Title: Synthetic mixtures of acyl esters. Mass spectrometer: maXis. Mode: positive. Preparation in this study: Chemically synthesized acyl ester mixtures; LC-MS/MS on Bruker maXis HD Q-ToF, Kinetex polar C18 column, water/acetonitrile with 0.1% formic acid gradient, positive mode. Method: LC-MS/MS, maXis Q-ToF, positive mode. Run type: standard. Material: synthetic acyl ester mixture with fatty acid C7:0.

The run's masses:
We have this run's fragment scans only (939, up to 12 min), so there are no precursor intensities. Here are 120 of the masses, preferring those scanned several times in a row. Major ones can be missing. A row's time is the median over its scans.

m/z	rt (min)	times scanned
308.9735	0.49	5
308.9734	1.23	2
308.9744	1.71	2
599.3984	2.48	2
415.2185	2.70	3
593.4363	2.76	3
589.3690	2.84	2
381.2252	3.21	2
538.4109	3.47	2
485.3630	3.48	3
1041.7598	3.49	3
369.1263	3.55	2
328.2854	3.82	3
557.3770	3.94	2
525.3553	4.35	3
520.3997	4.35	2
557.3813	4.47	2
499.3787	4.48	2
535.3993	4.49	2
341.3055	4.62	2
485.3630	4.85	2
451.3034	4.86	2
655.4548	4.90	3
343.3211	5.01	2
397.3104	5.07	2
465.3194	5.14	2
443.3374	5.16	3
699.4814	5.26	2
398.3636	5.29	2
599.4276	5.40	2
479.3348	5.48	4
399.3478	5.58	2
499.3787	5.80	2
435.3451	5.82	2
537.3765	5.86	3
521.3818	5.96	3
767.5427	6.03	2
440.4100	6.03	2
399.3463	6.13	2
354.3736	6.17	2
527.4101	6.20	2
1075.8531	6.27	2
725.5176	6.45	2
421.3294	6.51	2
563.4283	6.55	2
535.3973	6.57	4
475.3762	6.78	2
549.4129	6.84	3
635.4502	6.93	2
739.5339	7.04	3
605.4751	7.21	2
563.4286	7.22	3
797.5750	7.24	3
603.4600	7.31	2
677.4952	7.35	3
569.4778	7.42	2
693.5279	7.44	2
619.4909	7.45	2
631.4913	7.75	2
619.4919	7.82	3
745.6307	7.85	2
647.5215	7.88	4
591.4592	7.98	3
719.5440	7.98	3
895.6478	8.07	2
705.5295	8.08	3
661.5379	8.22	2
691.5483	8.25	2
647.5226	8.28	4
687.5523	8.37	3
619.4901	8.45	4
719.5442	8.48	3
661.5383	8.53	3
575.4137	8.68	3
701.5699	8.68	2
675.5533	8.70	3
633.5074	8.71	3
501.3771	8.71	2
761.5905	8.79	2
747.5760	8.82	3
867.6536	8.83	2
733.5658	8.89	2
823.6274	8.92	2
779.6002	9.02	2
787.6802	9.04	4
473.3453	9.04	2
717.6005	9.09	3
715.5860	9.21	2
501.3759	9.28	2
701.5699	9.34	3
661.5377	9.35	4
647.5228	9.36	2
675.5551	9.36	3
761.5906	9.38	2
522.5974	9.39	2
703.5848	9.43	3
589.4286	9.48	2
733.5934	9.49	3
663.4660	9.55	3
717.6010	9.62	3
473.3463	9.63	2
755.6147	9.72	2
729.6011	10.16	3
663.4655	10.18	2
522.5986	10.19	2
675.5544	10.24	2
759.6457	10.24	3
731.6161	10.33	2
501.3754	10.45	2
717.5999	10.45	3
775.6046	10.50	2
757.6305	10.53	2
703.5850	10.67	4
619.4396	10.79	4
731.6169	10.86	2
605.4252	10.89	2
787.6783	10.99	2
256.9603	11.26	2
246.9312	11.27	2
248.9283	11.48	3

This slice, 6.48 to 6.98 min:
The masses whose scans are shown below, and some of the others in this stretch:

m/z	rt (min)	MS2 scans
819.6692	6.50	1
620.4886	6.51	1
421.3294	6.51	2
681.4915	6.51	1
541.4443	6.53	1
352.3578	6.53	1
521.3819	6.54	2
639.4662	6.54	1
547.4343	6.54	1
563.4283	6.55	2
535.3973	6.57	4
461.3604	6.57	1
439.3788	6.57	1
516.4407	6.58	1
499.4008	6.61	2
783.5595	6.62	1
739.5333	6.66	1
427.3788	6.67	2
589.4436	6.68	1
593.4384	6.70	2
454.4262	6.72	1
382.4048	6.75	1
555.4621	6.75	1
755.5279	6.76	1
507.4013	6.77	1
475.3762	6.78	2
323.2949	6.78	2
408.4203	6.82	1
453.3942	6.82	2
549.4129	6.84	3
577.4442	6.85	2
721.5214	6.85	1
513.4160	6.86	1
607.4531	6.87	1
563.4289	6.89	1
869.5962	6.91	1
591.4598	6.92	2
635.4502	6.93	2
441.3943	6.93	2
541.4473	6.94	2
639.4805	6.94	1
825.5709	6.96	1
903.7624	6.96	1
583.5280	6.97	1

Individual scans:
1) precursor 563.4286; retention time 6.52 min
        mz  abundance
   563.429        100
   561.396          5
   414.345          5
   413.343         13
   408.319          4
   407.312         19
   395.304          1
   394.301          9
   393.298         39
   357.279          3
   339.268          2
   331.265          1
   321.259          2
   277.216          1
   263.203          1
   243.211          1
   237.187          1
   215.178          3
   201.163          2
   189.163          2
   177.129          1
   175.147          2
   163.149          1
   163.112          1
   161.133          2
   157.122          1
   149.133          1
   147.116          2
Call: Best ion formula, uncertain: C32H60NaO6+. This scan alone may not settle the call.

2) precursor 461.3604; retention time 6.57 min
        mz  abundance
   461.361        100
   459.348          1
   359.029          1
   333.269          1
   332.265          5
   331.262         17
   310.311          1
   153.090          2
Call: Best ion formula, uncertain: C27H50NaO4+. This scan alone may not settle the call.

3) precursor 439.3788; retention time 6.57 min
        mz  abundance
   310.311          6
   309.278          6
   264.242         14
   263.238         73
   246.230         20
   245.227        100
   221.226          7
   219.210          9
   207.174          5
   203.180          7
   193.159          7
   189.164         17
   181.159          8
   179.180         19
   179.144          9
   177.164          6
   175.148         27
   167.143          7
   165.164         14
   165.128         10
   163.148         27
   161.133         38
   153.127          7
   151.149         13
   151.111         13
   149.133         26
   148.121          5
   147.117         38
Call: [M+H]+, C27H50O4, CCCCCCCCC(=O)OC(CC=CCCCCCCCC(=O)O)CCCCCC, Ricinoleic acid-C9:0 [level 2] Branching and double-bond position are not determined by this spectrum.

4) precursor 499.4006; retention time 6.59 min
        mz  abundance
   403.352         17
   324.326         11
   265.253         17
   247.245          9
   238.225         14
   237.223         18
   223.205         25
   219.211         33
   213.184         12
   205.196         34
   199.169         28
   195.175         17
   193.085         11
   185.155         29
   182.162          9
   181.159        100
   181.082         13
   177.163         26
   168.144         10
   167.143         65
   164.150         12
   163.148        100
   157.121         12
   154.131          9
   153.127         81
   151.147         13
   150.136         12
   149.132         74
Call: Fragment formulas: 181.159 C12H21O+, 163.148 C12H19+. Likely formula C29H54O6 ([M+H]+, ion C29H55O6+).

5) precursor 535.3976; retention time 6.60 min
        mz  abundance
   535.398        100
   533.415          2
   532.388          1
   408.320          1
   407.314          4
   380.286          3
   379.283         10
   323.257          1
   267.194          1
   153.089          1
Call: Assigned product ions: 407.314 C23H44NaO4+, 379.283 C21H40NaO4+, 267.194 C14H28NaO3+, 153.089 C7H14NaO2+. Best ion formula, uncertain: C30H56NaO6+.

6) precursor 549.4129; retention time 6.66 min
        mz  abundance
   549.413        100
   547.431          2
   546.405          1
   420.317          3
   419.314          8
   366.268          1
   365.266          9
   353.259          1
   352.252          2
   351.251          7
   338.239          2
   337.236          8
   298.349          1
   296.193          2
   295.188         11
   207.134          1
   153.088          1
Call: Assigned ions: 365.266 C20H38NaO4+, 295.188 C15H28NaO4+. Best ion formula, uncertain: C31H58NaO6+.
Chance of each structure for C31H58O6 [M+Na]+: CCCCCCCCC(=O)OCC(CC)(COC(=O)CCCCCC)COC(=O)CCCCCCCC 0.25; none of these 0.75

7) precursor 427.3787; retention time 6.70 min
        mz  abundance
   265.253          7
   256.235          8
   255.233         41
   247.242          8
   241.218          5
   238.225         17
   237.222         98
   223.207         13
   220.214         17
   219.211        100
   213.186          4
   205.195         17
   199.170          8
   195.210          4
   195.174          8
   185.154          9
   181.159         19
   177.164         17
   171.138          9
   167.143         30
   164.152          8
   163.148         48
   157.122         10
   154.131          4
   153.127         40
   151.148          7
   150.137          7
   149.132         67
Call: Assigned ions: 255.233 C16H31O2+, 237.222 C16H29O+, 219.211 C16H27+, 163.148 C12H19+, 153.127 C10H17O+, 149.132 C11H17+. Tentatively 6-icosan-9-yloxy-6-oxohexanoic acid, CCCCCCCCCCCC(CCCCCCCC)OC(=O)CCCCC(=O)O or a related isomer (C26H50O4, [M+H]+). Likely class: Fatty Acyls.

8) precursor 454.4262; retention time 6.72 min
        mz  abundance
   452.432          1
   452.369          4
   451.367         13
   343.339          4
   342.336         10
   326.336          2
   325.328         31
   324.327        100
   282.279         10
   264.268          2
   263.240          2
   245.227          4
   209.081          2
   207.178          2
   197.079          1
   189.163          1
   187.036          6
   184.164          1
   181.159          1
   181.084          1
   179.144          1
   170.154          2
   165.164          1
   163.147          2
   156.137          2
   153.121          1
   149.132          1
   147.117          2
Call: Assigned product ions: 342.336 C21H44NO2+, 324.327 C21H42NO+, 282.279 C18H36NO+. Best ion formula, uncertain: C28H56NO3+.

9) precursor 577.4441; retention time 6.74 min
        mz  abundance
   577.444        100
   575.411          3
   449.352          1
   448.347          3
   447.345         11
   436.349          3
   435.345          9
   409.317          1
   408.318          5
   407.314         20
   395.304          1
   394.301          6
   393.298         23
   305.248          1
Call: Composition C33H62NaO6+; not identified further.

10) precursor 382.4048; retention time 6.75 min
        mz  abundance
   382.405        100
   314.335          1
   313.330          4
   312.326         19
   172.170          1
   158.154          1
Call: Fragments: 312.326 C20H42NO+, 158.154 C9H20NO+. [M+H]+ of C25H51NO; probably amylamine-C20:0, CCCCCCCCCCCCCCCCCCCC(=O)NCCCCC or a near isomer. Likely class: Fatty Acyls.
Chance of each structure for C25H51NO [M+H]+: amylamine-C20:0, CCCCCCCCCCCCCCCCCCCC(=O)NCCCCC 0.23; CCCCCCCCCCCCCCCCCCCC(=O)NCC(C)CC (in silico) 0.05; CCCCCCCCCCCCCCCCCCCC(=O)NCCC(C)C (in silico) 0.03; none of these 0.69

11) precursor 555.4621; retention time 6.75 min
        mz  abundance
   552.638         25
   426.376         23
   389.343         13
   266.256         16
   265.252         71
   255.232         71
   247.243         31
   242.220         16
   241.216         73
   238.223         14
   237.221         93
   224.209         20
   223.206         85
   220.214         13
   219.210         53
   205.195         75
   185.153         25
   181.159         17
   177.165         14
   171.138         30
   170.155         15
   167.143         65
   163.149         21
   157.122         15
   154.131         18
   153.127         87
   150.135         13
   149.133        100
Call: Fragments: 237.221 C16H29O+, 153.127 C10H17O+, 149.133 C11H17+. Likely formula C33H62O6 ([M+H]+, ion C33H63O6+). Likely class: Fatty Acyls.

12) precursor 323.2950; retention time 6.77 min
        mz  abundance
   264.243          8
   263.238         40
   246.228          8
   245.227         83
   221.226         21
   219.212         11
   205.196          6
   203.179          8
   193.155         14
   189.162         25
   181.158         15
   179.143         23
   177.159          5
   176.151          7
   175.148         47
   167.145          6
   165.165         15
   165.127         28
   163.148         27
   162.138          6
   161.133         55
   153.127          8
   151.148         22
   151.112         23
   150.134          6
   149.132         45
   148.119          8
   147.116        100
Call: Fragments: 245.227 C18H29+, 175.148 C13H19+, 161.133 C12H17+, 147.116 C11H15+. A weak lead: FA 18:2 ester of isopropanol, C21H38O2, [M+H]+.

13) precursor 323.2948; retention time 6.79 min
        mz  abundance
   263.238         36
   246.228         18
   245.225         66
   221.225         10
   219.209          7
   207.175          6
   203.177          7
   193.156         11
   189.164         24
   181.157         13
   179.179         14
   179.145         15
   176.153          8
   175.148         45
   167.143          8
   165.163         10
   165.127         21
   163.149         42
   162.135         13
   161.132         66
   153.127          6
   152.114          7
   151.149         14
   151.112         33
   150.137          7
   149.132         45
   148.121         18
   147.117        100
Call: Assigned product ions: 263.238 C18H31O+, 175.148 C13H19+, 163.149 C12H19+, 161.132 C12H17+, 149.132 C11H17+, 147.117 C11H15+. A weak lead: FA 18:2 ester of isopropanol, C21H38O2, [M+H]+.

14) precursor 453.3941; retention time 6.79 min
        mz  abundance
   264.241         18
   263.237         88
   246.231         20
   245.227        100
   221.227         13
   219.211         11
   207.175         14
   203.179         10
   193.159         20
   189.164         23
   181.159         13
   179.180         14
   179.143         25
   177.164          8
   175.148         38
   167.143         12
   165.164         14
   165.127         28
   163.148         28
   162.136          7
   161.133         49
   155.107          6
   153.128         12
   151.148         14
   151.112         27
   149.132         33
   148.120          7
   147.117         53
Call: Fragments: 263.237 C18H31O+, 245.227 C18H29+, 175.148 C13H19+, 161.133 C12H17+, 149.132 C11H17+, 147.117 C11H15+. Likely formula C28H52O4 ([M+H]+, ion C28H53O4+). Likely class: Fatty Acyls.

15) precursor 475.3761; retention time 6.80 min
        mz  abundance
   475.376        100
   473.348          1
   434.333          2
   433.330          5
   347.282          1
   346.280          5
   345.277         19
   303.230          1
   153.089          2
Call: Comes out with scan 14, and together they fit one molecule, C28H52O4, as [M+H]+ there and [M+Na]+ here. Fragments: 433.330 C25H46NaO4+, 345.277 C21H38NaO2+, 153.089 C7H14NaO2+. Tentatively Ricinoleic acid-C10:0, CCCCCCCCCC(=O)OC(CC=CCCCCCCCC(=O)O)CCCCCC or a related isomer (C28H52O4, [M+Na]+). Likely class: Fatty Acyls.

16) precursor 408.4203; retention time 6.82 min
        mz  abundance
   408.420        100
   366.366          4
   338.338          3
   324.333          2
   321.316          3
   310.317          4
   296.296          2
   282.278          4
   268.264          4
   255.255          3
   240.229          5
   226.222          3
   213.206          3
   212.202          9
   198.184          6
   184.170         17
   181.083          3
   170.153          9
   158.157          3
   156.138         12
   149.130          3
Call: Best ion formula, uncertain: C27H54NO+. This scan alone may not settle the call.

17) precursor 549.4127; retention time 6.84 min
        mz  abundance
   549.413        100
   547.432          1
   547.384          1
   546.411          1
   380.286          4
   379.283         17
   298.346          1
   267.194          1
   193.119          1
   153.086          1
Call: Fragment formulas: 379.283 C21H40NaO4+, 267.194 C14H28NaO3+. Best ion formula, uncertain: C31H58NaO6+.

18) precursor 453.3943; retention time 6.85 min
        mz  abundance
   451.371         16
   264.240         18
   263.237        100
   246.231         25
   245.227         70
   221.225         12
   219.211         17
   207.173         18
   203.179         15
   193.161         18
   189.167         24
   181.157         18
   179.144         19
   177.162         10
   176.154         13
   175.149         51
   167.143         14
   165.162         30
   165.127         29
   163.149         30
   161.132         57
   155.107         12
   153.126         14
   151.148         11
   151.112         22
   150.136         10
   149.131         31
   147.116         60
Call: Elutes with scan 15, and the two masses fit one molecule, C28H52O4, as [M+Na]+ there and [M+H]+ here. Going by this scan only: Tentatively 3-[(Z)-dodec-5-enoyl]oxyhexadecanoic acid, CCCCCCC=CCCCC(=O)OC(CCCCCCCCCCCCC)CC(=O)O or a related isomer (C28H52O4, [M+H]+). This scan alone may not settle the call.

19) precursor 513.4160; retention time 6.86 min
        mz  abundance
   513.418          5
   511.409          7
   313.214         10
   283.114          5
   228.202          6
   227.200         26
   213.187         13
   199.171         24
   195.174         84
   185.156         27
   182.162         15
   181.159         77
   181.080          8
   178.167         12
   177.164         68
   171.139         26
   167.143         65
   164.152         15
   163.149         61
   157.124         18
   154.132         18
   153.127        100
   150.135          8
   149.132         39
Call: Fragments: 195.174 C13H23O+, 153.127 C10H17O+. Likely formula C30H56O6 ([M+H]+, ion C30H57O6+). Likely class: Fatty Acyls.

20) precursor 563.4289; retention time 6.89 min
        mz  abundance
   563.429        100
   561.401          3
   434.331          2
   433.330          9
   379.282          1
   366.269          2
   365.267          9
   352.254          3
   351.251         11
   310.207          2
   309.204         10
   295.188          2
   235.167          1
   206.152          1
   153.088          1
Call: Assigned product ions: 433.330 C25H46NaO4+, 365.267 C20H38NaO4+, 351.251 C19H36NaO4+, 309.204 C16H30NaO4+. Best ion formula, uncertain: C32H60NaO6+.

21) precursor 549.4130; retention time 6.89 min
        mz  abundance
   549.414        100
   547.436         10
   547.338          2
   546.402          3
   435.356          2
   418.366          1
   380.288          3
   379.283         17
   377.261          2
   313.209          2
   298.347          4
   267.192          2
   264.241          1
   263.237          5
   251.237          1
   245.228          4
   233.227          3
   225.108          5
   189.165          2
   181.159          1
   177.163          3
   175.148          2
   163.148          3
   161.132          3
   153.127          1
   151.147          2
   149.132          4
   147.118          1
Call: Likely formula C31H58O6 ([M+Na]+, ion C31H58NaO6+). Likely class: Fatty Acyls. This scan alone may not settle the call.

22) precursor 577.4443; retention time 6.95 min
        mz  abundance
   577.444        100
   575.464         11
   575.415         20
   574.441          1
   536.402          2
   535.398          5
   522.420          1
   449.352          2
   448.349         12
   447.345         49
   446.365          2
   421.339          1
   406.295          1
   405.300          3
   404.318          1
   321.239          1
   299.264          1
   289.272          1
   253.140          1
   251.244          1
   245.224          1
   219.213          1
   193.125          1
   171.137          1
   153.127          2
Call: Best ion formula, uncertain: C33H62NaO6+.

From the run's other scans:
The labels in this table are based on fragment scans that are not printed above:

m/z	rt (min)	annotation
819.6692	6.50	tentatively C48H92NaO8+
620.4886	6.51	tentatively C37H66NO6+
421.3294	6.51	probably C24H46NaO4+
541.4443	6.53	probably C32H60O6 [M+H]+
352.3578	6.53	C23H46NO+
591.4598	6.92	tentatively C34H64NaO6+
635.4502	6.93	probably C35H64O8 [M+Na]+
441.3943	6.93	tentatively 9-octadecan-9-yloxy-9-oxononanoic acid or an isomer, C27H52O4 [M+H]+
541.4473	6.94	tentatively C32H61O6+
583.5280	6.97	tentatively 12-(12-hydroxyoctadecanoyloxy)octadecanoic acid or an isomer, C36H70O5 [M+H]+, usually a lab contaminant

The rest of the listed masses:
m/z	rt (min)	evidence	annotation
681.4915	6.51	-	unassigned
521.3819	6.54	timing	probably [M+Na]+ of the molecule that gives 499.4008 (C29H54O6)
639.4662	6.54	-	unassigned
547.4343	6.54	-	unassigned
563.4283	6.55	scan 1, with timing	probably [M+Na]+ of the molecule that gives 541.4443 (C32H60O6)
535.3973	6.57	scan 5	tentatively C30H56NaO6+
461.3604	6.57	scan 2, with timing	probably [M+Na]+ of the molecule that gives 439.3788 (putatively Ricinoleic acid-C9:0 or an isomer)
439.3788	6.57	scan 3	putatively Ricinoleic acid-C9:0 or an isomer, C27H50O4 [M+H]+
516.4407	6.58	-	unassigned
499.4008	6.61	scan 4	probably C29H54O6 [M+H]+
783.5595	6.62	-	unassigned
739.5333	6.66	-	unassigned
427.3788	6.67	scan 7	tentatively 6-icosan-9-yloxy-6-oxohexanoic acid or an isomer, C26H50O4 [M+H]+
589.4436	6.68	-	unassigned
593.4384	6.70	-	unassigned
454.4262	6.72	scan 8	tentatively C28H56NO3+
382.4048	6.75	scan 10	likely amylamine-C20:0 or an isomer, C25H51NO [M+H]+
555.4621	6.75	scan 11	probably C33H62O6 [M+H]+
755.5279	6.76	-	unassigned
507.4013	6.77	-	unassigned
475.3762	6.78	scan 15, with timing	probably [M+Na]+ of the molecule that gives 453.3942 (tentatively 3-[(Z)-dodec-5-enoyl]oxyhexadecanoic acid or an isomer)
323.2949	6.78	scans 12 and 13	tentatively FA 18:2 ester of isopropanol, C21H38O2 [M+H]+
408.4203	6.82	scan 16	tentatively C27H54NO+
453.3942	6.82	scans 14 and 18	tentatively 3-[(Z)-dodec-5-enoyl]oxyhexadecanoic acid or an isomer, C28H52O4 [M+H]+
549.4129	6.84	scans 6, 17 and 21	probably C31H58O6 [M+Na]+
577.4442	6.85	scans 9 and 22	C33H62NaO6+
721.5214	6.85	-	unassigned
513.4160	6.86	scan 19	probably C30H56O6 [M+H]+
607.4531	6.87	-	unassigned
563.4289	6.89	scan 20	tentatively C32H60NaO6+
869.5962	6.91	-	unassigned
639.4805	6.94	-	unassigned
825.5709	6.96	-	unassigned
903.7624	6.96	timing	probably [2M+Na]+ of the molecule that gives 441.3943 (tentatively 9-octadecan-9-yloxy-9-oxononanoic acid or an isomer)

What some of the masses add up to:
- At 6.53 min, 2 masses probably come from one molecule, C32H60O6: 541.4443 [M+H]+ and 563.4283 [M+Na]+.
- At 6.57 min, 2 masses probably come from one molecule, putatively Ricinoleic acid-C9:0 or an isomer (C27H50O4): 439.3788 [M+H]+ and 461.3604 [M+Na]+.
- At 6.61 min, 2 masses probably come from one molecule, C29H54O6: 499.4008 [M+H]+ and 521.3819 [M+Na]+.
- At 6.82 min, 2 masses probably come from one molecule, tentatively 3-[(Z)-dodec-5-enoyl]oxyhexadecanoic acid or an isomer (C28H52O4): 453.3942 [M+H]+ and 475.3762 [M+Na]+.
- At 6.93 min, 2 masses probably come from one molecule, tentatively 9-octadecan-9-yloxy-9-oxononanoic acid or an isomer (C27H52O4): 441.3943 [M+H]+ and 903.7624 [2M+Na]+.